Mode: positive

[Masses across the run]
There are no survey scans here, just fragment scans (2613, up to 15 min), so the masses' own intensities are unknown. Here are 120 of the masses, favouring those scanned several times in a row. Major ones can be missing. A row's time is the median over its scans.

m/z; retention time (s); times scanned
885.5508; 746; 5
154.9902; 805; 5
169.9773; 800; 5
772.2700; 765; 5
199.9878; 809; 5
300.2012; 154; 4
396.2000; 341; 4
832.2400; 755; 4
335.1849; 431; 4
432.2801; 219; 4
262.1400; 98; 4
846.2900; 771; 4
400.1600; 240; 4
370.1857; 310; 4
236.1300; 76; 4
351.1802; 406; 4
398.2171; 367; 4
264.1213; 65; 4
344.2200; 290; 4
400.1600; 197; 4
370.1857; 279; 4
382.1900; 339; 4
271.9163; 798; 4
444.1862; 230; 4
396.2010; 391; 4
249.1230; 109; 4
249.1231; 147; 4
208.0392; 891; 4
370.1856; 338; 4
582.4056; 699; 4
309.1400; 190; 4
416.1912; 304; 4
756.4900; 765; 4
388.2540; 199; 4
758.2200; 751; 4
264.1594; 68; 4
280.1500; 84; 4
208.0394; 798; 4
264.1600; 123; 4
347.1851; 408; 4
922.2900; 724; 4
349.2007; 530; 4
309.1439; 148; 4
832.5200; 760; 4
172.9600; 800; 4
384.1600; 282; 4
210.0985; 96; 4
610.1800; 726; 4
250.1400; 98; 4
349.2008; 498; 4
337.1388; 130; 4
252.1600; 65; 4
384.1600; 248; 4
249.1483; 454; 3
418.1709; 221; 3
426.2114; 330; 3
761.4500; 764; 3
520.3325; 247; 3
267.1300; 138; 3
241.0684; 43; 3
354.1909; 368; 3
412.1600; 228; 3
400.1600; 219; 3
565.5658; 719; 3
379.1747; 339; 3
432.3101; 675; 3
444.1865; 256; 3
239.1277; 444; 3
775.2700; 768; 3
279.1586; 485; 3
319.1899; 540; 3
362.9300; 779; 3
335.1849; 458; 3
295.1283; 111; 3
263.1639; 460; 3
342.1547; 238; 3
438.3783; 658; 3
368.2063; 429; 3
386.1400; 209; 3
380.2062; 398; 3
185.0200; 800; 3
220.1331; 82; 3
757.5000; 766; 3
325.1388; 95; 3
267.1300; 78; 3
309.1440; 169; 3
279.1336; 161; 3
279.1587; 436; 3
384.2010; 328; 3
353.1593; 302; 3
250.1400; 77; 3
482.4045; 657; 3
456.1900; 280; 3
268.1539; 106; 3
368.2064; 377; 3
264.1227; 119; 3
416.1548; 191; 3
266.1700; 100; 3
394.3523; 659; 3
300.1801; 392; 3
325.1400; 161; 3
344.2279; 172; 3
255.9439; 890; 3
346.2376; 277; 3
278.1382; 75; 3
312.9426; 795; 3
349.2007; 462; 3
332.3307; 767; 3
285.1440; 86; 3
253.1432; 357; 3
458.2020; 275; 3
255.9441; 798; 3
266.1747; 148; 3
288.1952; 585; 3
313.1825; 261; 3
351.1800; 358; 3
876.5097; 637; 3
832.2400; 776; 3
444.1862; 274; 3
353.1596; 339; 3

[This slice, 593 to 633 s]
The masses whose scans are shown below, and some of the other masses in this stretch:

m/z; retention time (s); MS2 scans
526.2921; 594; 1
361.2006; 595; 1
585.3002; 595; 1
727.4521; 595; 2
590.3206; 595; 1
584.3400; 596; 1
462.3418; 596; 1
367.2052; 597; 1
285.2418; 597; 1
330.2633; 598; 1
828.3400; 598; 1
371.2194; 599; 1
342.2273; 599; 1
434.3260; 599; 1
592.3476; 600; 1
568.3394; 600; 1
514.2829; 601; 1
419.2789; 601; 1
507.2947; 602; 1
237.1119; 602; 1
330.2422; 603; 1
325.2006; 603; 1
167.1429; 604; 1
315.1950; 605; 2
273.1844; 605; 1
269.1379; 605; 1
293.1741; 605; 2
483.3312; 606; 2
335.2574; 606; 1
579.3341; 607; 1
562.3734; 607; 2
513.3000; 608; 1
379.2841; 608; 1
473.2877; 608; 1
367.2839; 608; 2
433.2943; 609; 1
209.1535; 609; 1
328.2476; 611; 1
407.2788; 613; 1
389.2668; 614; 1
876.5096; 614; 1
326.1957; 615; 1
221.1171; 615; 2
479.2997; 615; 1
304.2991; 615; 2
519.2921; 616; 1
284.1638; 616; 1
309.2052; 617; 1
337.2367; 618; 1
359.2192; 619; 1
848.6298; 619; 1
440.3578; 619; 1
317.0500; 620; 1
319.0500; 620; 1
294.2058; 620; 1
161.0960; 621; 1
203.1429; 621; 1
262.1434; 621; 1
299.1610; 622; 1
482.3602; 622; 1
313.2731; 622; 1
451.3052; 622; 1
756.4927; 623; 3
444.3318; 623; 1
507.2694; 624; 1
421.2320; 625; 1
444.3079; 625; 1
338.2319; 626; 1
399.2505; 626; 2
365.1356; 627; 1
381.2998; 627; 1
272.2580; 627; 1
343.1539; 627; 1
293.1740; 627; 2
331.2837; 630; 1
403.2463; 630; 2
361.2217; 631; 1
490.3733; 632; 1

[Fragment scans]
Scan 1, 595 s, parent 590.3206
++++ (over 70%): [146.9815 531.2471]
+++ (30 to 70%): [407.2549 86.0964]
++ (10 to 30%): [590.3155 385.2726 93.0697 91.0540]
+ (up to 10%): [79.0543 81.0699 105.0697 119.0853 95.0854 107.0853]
A weak lead: LPC 22:6, C30H50NO7P, [M+Na]+. Confidence 0.60.
Peaks: 590.3155 = C30H50NNaO7P+ (precursor) | 531.2471 = C27H41NaO7P+ (loss of C3H9N) | 385.2726 = C25H37O3+ | 146.9815 = C2H5NaO4P+ | 119.0853 = C9H11+ | 107.0853 = C8H11+ | 105.0697 = C8H9+ | 95.0854 = C7H11+ | 93.0697 = C7H9+ | 91.0540 = C7H7+ | 86.0964 = C5H12N+ | 81.0699 = C6H9+ | 79.0543 = C6H7+

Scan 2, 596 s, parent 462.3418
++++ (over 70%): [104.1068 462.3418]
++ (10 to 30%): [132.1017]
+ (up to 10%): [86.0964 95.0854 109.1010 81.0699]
The ion is C24H48NO7+. Confidence 0.90.
Peaks: 462.3418 = C24H48NO7+ (precursor) | 132.1017 = C6H14NO2+ | 104.1068 = C5H14NO+

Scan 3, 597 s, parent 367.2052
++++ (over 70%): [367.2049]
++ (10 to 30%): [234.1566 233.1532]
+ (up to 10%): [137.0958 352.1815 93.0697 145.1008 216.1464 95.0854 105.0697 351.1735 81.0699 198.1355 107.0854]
Low-mass fragments fit 137.0958 C9H13O+, 107.0854 C8H11+, 105.0697 C8H9+, 95.0854 C7H11+, 93.0697 C7H9+, 81.0699 C6H9+.

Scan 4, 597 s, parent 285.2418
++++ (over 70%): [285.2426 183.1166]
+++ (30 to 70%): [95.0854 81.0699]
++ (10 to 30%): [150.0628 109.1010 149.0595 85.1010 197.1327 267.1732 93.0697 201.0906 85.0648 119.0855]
The ion is C17H33O3+. This scan alone may not settle the call.

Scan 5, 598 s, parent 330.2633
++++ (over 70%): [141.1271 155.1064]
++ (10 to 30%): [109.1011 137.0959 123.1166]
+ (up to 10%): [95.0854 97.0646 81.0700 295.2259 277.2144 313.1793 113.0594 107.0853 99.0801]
C18H36NO4+; most likely C18H32O4 as [M+NH4]+. No structure assigned. Confidence 0.99. Class: Fatty Acyls.
Peaks: 295.2259 = C18H31O3+ (loss of H2O + NH3) | 155.1064 = C9H15O2+ | 141.1271 = C9H17O+ | 137.0959 = C9H13O+ | 123.1166 = C9H15+ | 109.1011 = C8H13+ | 97.0646 = C6H9O+ | 95.0854 = C7H11+ | 81.0700 = C6H9+

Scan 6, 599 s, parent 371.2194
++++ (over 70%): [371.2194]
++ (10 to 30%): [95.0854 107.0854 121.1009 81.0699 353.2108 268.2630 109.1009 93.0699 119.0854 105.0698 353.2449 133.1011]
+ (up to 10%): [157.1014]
C21H32NaO4+; most likely C21H32O4 as [M+Na]+. No structure assigned. Confidence 0.89.
Peaks: 371.2194 = C21H32NaO4+ (precursor) | 157.1014 = C12H13+ | 119.0854 = C9H11+ | 109.1009 = C8H13+ | 107.0854 = C8H11+ | 105.0698 = C8H9+ | 95.0854 = C7H11+ | 93.0699 = C7H9+ | 81.0699 = C6H9+

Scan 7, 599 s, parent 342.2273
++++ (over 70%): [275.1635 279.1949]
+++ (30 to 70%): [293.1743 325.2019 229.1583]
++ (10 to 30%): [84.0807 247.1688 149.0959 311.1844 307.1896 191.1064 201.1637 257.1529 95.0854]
The ion is C18H32NO5+. Confidence 1.00.
Peaks: 311.1844 = C17H27O5+ (loss of CH5N) | 307.1896 = C18H27O4+ (loss of H2O + NH3) | 293.1743 = C17H25O4+ | 279.1949 = C17H27O3+ (loss of CH5NO2) | 275.1635 = C17H23O3+ | 257.1529 = C17H21O2+ | 247.1688 = C16H23O2+ | 229.1583 = C16H21O+ | 201.1637 = C15H21+ | 149.0959 = C10H13O+ | 95.0854 = C7H11+

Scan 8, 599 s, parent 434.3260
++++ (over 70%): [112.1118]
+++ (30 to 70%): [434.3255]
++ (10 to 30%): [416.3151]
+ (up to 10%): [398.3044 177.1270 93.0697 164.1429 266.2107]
The ion is C26H44NO4+. Confidence 1.00. Class: Steroids and steroid derivatives.
Peaks: 434.3255 = C26H44NO4+ (precursor) | 416.3151 = C26H42NO3+ (loss of H2O) | 112.1118 = C7H14N+

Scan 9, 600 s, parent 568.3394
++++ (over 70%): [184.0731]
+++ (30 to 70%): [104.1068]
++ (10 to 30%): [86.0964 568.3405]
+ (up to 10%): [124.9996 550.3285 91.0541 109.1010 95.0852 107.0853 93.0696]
Elutes with scan 1, and the two masses fit one molecule, C30H50NO7P, as [M+Na]+ there and [M+H]+ here. Level 3: LPC 22:6 | C30H50NO7P | [M+H]+. Double-bond position and branching are not determined.
Peaks: 568.3405 = C30H51NO7P+ (precursor) | 550.3285 = C30H49NO6P+ (loss of H2O) | 184.0731 = C5H15NO4P+ | 124.9996 = C2H6O4P+ | 104.1068 = C5H14NO+ | 86.0964 = C5H12N+

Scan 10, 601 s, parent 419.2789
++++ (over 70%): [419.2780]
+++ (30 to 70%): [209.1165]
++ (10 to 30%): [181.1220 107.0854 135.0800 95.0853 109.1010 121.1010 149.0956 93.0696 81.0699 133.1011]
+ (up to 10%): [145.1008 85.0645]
The ion is C25H39O5+. Confidence 1.00.
Peaks: 419.2780 = C25H39O5+ (precursor) | 209.1165 = C12H17O3+ | 181.1220 = C11H17O2+ | 149.0956 = C10H13O+ | 135.0800 = C9H11O+ | 109.1010 = C8H13+ | 107.0854 = C8H11+ | 95.0853 = C7H11+ | 93.0696 = C7H9+ | 85.0645 = C5H9O+ | 81.0699 = C6H9+

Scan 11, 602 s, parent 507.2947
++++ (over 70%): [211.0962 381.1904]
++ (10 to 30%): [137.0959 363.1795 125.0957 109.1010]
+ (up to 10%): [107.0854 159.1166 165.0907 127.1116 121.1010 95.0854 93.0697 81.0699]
Tentative composition C28H43O8+. Confidence 0.82.
Peaks: 381.1904 = C20H29O7+ | 363.1795 = C20H27O6+ | 211.0962 = C11H15O4+ | 165.0907 = C10H13O2+ | 159.1166 = C12H15+ | 137.0959 = C9H13O+ | 127.1116 = C8H15O+ | 125.0957 = C8H13O+ | 109.1010 = C8H13+ | 107.0854 = C8H11+ | 95.0854 = C7H11+ | 93.0697 = C7H9+ | 81.0699 = C6H9+

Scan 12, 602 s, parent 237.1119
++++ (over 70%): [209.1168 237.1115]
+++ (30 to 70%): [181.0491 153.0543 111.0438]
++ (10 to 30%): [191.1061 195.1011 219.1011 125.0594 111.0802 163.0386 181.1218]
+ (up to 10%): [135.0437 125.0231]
The ion is C13H17O4+. Confidence 0.99.
Peaks: 237.1115 = C13H17O4+ (precursor) | 219.1011 = C13H15O3+ (loss of H2O) | 209.1168 = C12H17O3+ (loss of CO) | 195.1011 = C11H15O3+ (loss of C2H2O) | 191.1061 = C12H15O2+ (loss of CH2O2) | 181.1218 = C11H17O2+ (loss of C2O2) | 181.0491 = C9H9O4+ (loss of C4H8) | 163.0386 = C9H7O3+ (loss of C4H10O) | 153.0543 = C8H9O3+ (loss of C5H8O) | 135.0437 = C8H7O2+ | 125.0594 = C7H9O2+ | 125.0231 = C6H5O3+ | 111.0802 = C7H11O+ | 111.0438 = C6H7O2+

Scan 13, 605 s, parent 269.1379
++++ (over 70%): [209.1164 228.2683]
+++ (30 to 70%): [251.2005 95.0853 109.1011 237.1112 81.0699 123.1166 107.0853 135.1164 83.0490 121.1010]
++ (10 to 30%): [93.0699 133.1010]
C14H21O5+; most likely C14H20O5 as [M+H]+. No structure assigned. Confidence 0.90.
Peaks: 237.1112 = C13H17O4+ (loss of CH4O) | 209.1164 = C12H17O3+ (loss of C2H4O2) | 135.1164 = C10H15+ | 123.1166 = C9H15+ | 109.1011 = C8H13+ | 107.0853 = C8H11+ | 95.0853 = C7H11+ | 93.0699 = C7H9+ | 83.0490 = C5H7O+ | 81.0699 = C6H9+

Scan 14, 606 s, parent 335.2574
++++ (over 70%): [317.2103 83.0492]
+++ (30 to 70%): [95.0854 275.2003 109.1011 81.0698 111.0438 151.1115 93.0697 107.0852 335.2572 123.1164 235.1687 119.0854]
The ion is C21H35O3+. May be an in-source fragment. Confidence 1.00.
Peaks: 335.2572 = C21H35O3+ (precursor) | 275.2003 = C18H27O2+ (loss of C3H8O) | 235.1687 = C15H23O2+ | 151.1115 = C10H15O+ | 123.1164 = C9H15+ | 119.0854 = C9H11+ | 111.0438 = C6H7O2+ | 109.1011 = C8H13+ | 107.0852 = C8H11+ | 95.0854 = C7H11+ | 93.0697 = C7H9+ | 83.0492 = C5H7O+ | 81.0698 = C6H9+

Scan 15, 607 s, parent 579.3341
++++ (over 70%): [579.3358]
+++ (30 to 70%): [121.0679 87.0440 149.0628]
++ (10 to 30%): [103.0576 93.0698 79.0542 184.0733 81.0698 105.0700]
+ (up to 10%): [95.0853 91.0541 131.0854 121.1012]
Formula candidates: C32H51O7S+, score 0.84. If C32H51O7S+: peaks explained: 149.0628 C6H13O2S+, 131.0854 C10H11+, 121.0679 C5H13OS+, 105.0700 C8H9+, 103.0576 C5H11S+, 95.0853 C7H11+, 93.0698 C7H9+, 91.0541 C7H7+, 87.0440 C4H7O2+, 81.0698 C6H9+, 79.0542 C6H7+.

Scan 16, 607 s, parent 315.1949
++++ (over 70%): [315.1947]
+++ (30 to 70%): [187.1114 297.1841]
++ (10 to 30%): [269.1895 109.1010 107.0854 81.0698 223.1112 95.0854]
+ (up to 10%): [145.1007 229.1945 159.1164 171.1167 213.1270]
Tentatively CC(C)c1ccc2c(c1)C(=O)CC1C(C)(C(=O)O)CCCC21C or a related isomer (C20H26O3, [M+H]+). Confidence 0.55. Class: Prenol lipids.
Peaks: 315.1947 = C20H27O3+ (precursor) | 297.1841 = C20H25O2+ (loss of H2O) | 269.1895 = C19H25O+ (loss of CH2O2) | 229.1945 = C17H25+ (loss of C3H2O3) | 213.1270 = C15H17O+ | 187.1114 = C13H15O+ | 171.1167 = C13H15+ | 159.1164 = C12H15+ | 109.1010 = C8H13+ | 107.0854 = C8H11+ | 95.0854 = C7H11+ | 81.0698 = C6H9+
Ranked candidates for C20H26O3 [M+H]+: CC(C)c1ccc2c(c1)C(=O)CC1C(C)(C(=O)O)CCCC21C, p=15% | none of these, p=85%

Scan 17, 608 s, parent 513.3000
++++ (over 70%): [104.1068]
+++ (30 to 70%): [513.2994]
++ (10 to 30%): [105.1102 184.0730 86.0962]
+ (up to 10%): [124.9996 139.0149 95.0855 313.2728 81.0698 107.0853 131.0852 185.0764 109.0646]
Low-mass fragments fit 104.1068 C5H14NO+, 95.0855 C7H11+, 86.0962 C5H12N+, 81.0698 C6H9+.

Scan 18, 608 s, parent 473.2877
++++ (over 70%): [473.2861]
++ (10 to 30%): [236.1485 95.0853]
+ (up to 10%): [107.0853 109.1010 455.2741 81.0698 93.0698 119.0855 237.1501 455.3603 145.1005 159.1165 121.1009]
Tentative composition C26H42NaO6+. This ion alone may not settle the call. Confidence 0.86.
Peaks: 473.2861 = C26H42NaO6+ (precursor) | 159.1165 = C12H15+ | 119.0855 = C9H11+ | 109.1010 = C8H13+ | 107.0853 = C8H11+ | 95.0853 = C7H11+ | 93.0698 = C7H9+ | 81.0698 = C6H9+

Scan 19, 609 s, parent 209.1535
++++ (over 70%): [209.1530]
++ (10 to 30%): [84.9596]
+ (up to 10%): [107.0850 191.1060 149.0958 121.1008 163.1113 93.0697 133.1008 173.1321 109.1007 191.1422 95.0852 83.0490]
The ion is C13H21O2+. Confidence 1.00.
Peaks: 209.1530 = C13H21O2+ (precursor) | 191.1422 = C13H19O+ (loss of H2O) | 173.1321 = C13H17+ (loss of 2 H2O) | 163.1113 = C11H15O+ (loss of C2H6O) | 149.0958 = C10H13O+ (loss of C3H8O) | 109.1007 = C8H13+ | 107.0850 = C8H11+ | 95.0852 = C7H11+ | 93.0697 = C7H9+ | 83.0490 = C5H7O+

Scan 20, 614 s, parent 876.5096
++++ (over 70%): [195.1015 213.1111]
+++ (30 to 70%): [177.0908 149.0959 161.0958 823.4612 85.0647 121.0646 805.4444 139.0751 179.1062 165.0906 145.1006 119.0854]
Tentatively CC1=CC(C)CC2(C)CCC(O2)C23CCC(C)(CC(O2)C2OC(C)(CC2=O)C2OC4(CCCC(O4)C(C)C(=O)OC4CC(C5(O)OCCC(C)C5O)OC4C=C1)CCC2O)O3 or a related isomer (C47H70O14, [M+NH4]+). Confidence 0.51.
Peaks: 823.4612 = C47H67O12+ (loss of 2 H2O + NH3) | 213.1111 = C11H17O4+ | 195.1015 = C11H15O3+ | 179.1062 = C11H15O2+ | 177.0908 = C11H13O2+ | 165.0906 = C10H13O2+ | 161.0958 = C11H13O+ | 149.0959 = C10H13O+ | 139.0751 = C8H11O2+ | 121.0646 = C8H9O+ | 119.0854 = C9H11+ | 85.0647 = C5H9O+

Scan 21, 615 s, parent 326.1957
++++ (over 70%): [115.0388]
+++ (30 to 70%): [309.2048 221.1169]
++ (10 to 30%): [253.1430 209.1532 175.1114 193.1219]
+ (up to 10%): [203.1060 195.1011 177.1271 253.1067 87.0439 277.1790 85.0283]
Tentative composition C17H28NO5+. Confidence 0.88.
Peaks: 253.1430 = C14H21O4+ (loss of C3H7NO) | 253.1067 = C13H17O5+ (loss of C4H11N) | 221.1169 = C13H17O3+ | 209.1532 = C13H21O2+ | 195.1011 = C11H15O3+ | 193.1219 = C12H17O2+ | 177.1271 = C12H17O+ | 175.1114 = C12H15O+ | 115.0388 = C5H7O3+ | 87.0439 = C4H7O2+ | 85.0283 = C4H5O2+

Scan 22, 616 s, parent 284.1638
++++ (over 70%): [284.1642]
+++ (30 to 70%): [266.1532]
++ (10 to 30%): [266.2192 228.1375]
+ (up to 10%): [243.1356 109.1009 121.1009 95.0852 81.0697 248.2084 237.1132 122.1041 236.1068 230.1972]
C18H22NO2+; most likely C18H21NO2 as [M+H]+. No structure assigned. Confidence 0.79.
Peaks: 284.1642 = C18H22NO2+ (precursor) | 266.1532 = C18H20NO+ (loss of H2O) | 236.1068 = C16H14NO+ | 228.1375 = C15H18NO+ (loss of C3H4O) | 109.1009 = C8H13+ | 95.0852 = C7H11+ | 81.0697 = C6H9+

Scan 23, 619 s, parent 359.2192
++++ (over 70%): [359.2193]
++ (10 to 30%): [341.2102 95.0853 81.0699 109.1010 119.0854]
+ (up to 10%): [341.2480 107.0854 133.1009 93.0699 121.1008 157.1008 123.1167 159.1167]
Tentative composition C20H32NaO4+. Confidence 0.54.
Peaks: 359.2193 = C20H32NaO4+ (precursor) | 159.1167 = C12H15+ | 157.1008 = C12H13+ | 123.1167 = C9H15+ | 119.0854 = C9H11+ | 109.1010 = C8H13+ | 107.0854 = C8H11+ | 95.0853 = C7H11+ | 93.0699 = C7H9+ | 81.0699 = C6H9+

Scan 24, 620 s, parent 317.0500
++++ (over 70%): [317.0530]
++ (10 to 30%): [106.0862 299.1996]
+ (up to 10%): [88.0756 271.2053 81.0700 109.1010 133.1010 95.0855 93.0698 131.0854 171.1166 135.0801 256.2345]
Low-mass fragments fit 109.1010 C8H13+, 106.0862 C4H12NO2+, 95.0855 C7H11+, 93.0698 C7H9+, 88.0756 C4H10NO+, 81.0700 C6H9+.

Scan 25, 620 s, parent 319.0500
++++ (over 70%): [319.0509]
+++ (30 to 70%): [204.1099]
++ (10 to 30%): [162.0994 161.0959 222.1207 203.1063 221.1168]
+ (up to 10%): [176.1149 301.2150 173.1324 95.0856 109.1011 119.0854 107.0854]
Low-mass fragments fit 119.0854 C9H11+, 109.1011 C8H13+, 107.0854 C8H11+, 95.0856 C7H11+.

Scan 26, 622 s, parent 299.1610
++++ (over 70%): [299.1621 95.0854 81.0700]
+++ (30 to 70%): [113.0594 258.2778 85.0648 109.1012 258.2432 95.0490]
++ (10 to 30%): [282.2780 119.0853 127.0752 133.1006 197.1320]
[M+H]+ of C12H27O6P; probably Bis(2-butoxyethyl) hydrogen phosphate, CCCCOCCOP(=O)(O)OCCOCCCC or a near isomer. Confidence 0.75. Class: Organic phosphoric acids and derivatives. This scan alone may not settle the call.
Peaks: 299.1621 = C12H28O6P+ (precursor) | 127.0752 = C7H11O2+ | 119.0853 = C9H11+ | 113.0594 = C6H9O2+ | 109.1012 = C8H13+ | 95.0854 = C7H11+ | 95.0490 = C6H7O+ | 85.0648 = C5H9O+ | 81.0700 = C6H9+
Ranked candidates for C12H27O6P [M+H]+: Bis(2-butoxyethyl) hydrogen phosphate, CCCCOCCOP(=O)(O)OCCOCCCC, p=25% | none of these, p=75%

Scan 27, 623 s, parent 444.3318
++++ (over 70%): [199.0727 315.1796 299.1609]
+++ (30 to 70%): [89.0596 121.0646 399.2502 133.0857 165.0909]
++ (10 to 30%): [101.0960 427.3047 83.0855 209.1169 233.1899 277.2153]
The ion is C24H46NO6+. Confidence 1.00. Class: Benzene and substituted derivatives.
Peaks: 427.3047 = C24H43O6+ (loss of NH3) | 315.1796 = C16H27O6+ | 233.1899 = C16H25O+ | 209.1169 = C12H17O3+ | 165.0909 = C10H13O2+ | 121.0646 = C8H9O+ | 101.0960 = C6H13O+ | 83.0855 = C6H11+

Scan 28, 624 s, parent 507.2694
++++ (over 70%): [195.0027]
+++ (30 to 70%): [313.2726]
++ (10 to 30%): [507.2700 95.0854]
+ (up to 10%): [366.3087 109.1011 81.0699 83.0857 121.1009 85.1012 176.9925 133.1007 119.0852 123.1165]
Likely the lipid LPG 16:0 (C22H45O9P, [M+Na]+). Confidence 0.86.
Peaks: 507.2700 = C22H45NaO9P+ (precursor) | 313.2726 = C19H37O3+ | 195.0027 = C3H9NaO6P+ | 109.1011 = C8H13+ | 95.0854 = C7H11+ | 83.0857 = C6H11+ | 81.0699 = C6H9+

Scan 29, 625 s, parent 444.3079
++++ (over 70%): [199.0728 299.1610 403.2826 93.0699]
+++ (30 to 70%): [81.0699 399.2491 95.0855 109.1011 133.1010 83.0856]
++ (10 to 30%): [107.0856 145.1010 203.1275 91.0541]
Tentative composition C20H47NO7P+. This scan alone may not settle the call. Confidence 0.83.
Peaks: 399.2491 = C18H40O7P+ (loss of C2H7N) | 299.1610 = C12H28O6P+ | 203.1275 = C10H19O4+ | 199.0728 = C6H16O5P+ | 109.1011 = C8H13+ | 107.0856 = C8H11+ | 95.0855 = C7H11+ | 93.0699 = C7H9+ | 91.0541 = C7H7+ | 83.0856 = C6H11+ | 81.0699 = C6H9+

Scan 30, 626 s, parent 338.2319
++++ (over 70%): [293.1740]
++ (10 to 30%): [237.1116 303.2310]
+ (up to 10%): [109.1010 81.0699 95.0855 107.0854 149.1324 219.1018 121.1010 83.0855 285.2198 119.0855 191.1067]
Tentative composition C19H32NO4+. This scan alone may not settle the call. Confidence 0.84.
Peaks: 293.1740 = C17H25O4+ (loss of C2H7N) | 237.1116 = C13H17O4+ | 149.1324 = C11H17+ | 109.1010 = C8H13+ | 107.0854 = C8H11+ | 95.0855 = C7H11+ | 83.0855 = C6H11+ | 81.0699 = C6H9+

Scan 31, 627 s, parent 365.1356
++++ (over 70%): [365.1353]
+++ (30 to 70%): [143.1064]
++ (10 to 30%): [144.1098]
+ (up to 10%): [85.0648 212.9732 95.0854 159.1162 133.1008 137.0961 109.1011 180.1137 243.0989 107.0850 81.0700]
C20H22NaO5+; most likely C20H22O5 as [M+Na]+. No structure assigned. Confidence 0.87.
Peaks: 365.1353 = C20H22NaO5+ (precursor) | 243.0989 = C13H16NaO3+ | 180.1137 = C11H16O2+• | 159.1162 = C12H15+ | 143.1064 = C8H15O2+ | 137.0961 = C9H13O+ | 109.1011 = C8H13+ | 107.0850 = C8H11+ | 95.0854 = C7H11+ | 85.0648 = C5H9O+ | 81.0700 = C6H9+

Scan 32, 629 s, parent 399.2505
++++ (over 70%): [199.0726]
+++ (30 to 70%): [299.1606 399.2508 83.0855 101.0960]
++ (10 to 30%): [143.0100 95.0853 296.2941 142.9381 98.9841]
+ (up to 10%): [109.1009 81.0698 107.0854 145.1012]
Likely Tri(butoxyethyl)phosphate, CCCCOCCOP(=O)(OCCOCCCC)OCCOCCCC (C18H39O7P, [M+H]+). Confidence 0.88. Class: Organic phosphoric acids and derivatives.
Peaks: 399.2508 = C18H40O7P+ (precursor) | 299.1606 = C12H28O6P+ | 199.0726 = C6H16O5P+ | 143.0100 = C2H8O5P+ | 109.1009 = C8H13+ | 107.0854 = C8H11+ | 101.0960 = C6H13O+ | 98.9841 = H4O4P+ | 95.0853 = C7H11+ | 83.0855 = C6H11+ | 81.0698 = C6H9+
Ranked candidates for C18H39O7P [M+H]+: Tri(butoxyethyl)phosphate, CCCCOCCOP(=O)(OCCOCCCC)OCCOCCCC, p=88% | none of these, p=12%

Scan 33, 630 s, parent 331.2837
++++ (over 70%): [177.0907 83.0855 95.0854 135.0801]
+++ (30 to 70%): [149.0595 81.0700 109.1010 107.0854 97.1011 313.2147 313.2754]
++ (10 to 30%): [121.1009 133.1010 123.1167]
C19H39O4+; most likely C19H38O4 as [M+H]+. No structure assigned. Confidence 0.96.
Peaks: 135.0801 = C9H11O+ | 123.1167 = C9H15+ | 109.1010 = C8H13+ | 107.0854 = C8H11+ | 97.1011 = C7H13+ | 95.0854 = C7H11+ | 83.0855 = C6H11+ | 81.0700 = C6H9+

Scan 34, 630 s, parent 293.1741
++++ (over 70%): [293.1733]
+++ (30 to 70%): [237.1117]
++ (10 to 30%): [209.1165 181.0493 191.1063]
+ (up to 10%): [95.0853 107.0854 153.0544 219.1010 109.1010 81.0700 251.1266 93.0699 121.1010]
C17H25O4+; most likely C17H24O4 as [M+H]+. No structure assigned. This scan alone may not settle the call. Confidence 0.83.
Peaks: 293.1733 = C17H25O4+ (precursor) | 251.1266 = C14H19O4+ (loss of C3H6) | 237.1117 = C13H17O4+ (loss of C4H8) | 219.1010 = C13H15O3+ (loss of C4H10O) | 209.1165 = C12H17O3+ (loss of C5H8O) | 191.1063 = C12H15O2+ | 181.0493 = C9H9O4+ | 153.0544 = C8H9O3+ | 109.1010 = C8H13+ | 107.0854 = C8H11+ | 95.0853 = C7H11+ | 93.0699 = C7H9+ | 81.0700 = C6H9+
Ranked candidates for C17H24O4 [M+H]+: COC(=O)CCCC(=O)c1cc(C(C)C)c(OC)cc1C, p=9% | methyl 5-(4-ethoxy-2,3,6-trimethylphenyl)-5-oxopentanoate, CCOc1cc(C)c(C(=O)CCCC(=O)OC)c(C)c1C, p=5% | none of these, p=86%

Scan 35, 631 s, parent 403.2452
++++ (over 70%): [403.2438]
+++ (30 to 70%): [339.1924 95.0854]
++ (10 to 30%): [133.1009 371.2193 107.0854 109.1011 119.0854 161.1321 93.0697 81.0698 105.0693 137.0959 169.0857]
Tentative composition C22H36NaO5+. Confidence 0.52.
Peaks: 403.2438 = C22H36NaO5+ (precursor) | 371.2193 = C21H32NaO4+ (loss of CH4O) | 169.0857 = C9H13O3+ | 161.1321 = C12H17+ | 137.0959 = C9H13O+ | 119.0854 = C9H11+ | 109.1011 = C8H13+ | 107.0854 = C8H11+ | 105.0693 = C8H9+ | 95.0854 = C7H11+ | 93.0697 = C7H9+ | 81.0698 = C6H9+

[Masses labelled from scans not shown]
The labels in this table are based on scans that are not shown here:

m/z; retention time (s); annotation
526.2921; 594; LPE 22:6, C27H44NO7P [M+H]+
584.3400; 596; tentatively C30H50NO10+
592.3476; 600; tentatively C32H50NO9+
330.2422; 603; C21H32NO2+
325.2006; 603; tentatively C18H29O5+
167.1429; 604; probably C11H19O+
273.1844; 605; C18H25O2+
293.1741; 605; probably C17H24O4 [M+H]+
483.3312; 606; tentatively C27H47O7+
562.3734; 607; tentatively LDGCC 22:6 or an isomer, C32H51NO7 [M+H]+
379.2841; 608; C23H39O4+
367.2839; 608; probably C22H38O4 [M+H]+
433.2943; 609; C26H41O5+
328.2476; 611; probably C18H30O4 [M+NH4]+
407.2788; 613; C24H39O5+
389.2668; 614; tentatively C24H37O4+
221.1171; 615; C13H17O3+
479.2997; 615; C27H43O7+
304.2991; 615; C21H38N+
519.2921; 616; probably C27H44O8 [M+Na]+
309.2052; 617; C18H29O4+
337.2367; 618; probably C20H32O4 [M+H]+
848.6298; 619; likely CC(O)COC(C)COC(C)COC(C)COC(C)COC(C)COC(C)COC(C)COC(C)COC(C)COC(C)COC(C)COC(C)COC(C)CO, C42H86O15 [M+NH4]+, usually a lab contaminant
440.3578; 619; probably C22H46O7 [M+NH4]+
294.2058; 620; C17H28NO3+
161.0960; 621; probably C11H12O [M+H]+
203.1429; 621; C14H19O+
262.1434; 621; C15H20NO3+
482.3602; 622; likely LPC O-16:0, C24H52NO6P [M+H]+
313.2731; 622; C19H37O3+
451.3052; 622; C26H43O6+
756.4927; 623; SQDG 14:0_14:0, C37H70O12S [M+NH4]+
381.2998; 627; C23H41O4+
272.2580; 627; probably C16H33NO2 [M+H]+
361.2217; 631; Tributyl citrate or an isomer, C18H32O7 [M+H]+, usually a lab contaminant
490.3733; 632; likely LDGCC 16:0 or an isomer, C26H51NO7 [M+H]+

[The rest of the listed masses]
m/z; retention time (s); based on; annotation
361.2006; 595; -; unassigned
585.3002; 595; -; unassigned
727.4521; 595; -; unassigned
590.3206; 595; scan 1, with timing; probably [M+Na]+ of the molecule that gives 568.3394 (LPC 22:6)
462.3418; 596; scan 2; C24H48NO7+
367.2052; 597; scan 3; unassigned
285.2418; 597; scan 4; probably C17H33O3+
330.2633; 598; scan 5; probably C18H32O4 [M+NH4]+
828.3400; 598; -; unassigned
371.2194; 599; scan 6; probably C21H32O4 [M+Na]+
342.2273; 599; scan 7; C18H32NO5+
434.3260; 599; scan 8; C26H44NO4+
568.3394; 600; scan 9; LPC 22:6, C30H50NO7P [M+H]+
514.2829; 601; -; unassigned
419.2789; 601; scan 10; C25H39O5+
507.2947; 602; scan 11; tentatively C28H43O8+
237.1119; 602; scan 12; C13H17O4+
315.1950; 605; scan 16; tentatively CC(C)c1ccc2c(c1)C(=O)CC1C(C)(C(=O)O)CCCC21C or an isomer, C20H26O3 [M+H]+
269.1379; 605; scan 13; probably C14H20O5 [M+H]+
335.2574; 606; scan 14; C21H35O3+
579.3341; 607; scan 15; unassigned
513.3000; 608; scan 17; unassigned
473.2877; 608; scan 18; tentatively C26H42NaO6+
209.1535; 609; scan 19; C13H21O2+
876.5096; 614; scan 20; tentatively CC1=CC(C)CC2(C)CCC(O2)C23CCC(C)(CC(O2)C2OC(C)(CC2=O)C2OC4(CCCC(O4)C(C)C(=O)OC4CC(C5(O)OCCC(C)C5O)OC4C=C1)CCC2O)O3 or an isomer, C47H70O14 [M+NH4]+
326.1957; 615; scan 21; tentatively C17H28NO5+
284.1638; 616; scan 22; probably C18H21NO2 [M+H]+
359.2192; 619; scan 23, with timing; probably [M+Na]+ of the molecule that gives 337.2367 (C20H32O4)
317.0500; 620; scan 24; unassigned
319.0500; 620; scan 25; unassigned
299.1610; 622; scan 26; likely Bis(2-butoxyethyl) hydrogen phosphate or an isomer, C12H27O6P [M+H]+, usually a lab contaminant
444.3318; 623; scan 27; C24H46NO6+
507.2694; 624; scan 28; likely LPG 16:0, C22H45O9P [M+Na]+
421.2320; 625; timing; probably [M+Na]+ of the molecule that gives 399.2505 (likely Tri(butoxyethyl)phosphate), usually a lab contaminant
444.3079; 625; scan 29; tentatively C20H47NO7P+
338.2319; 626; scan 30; tentatively C19H32NO4+
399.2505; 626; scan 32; likely Tri(butoxyethyl)phosphate, C18H39O7P [M+H]+, usually a lab contaminant
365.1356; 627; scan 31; probably C20H22O5 [M+Na]+
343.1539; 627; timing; probably [M+H]+ of the molecule that gives 365.1356 (C20H22O5)
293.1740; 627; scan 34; probably C17H24O4 [M+H]+
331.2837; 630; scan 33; probably C19H38O4 [M+H]+
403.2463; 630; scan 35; tentatively C22H36NaO5+

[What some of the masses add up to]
- At 600 s, 2 masses probably come from one molecule, LPC 22:6 (C30H50NO7P): 568.3394 [M+H]+ and 590.3206 [M+Na]+.
- At 618 s, 2 masses probably come from one molecule, C20H32O4: 337.2367 [M+H]+ and 359.2192 [M+Na]+.
- At 626 s, 2 masses probably come from one molecule, likely Tri(butoxyethyl)phosphate (C18H39O7P), usually a lab contaminant: 399.2505 [M+H]+ and 421.2320 [M+Na]+.
- At 627 s, 2 masses probably come from one molecule, C20H22O5: 365.1356 [M+Na]+ and 343.1539 [M+H]+.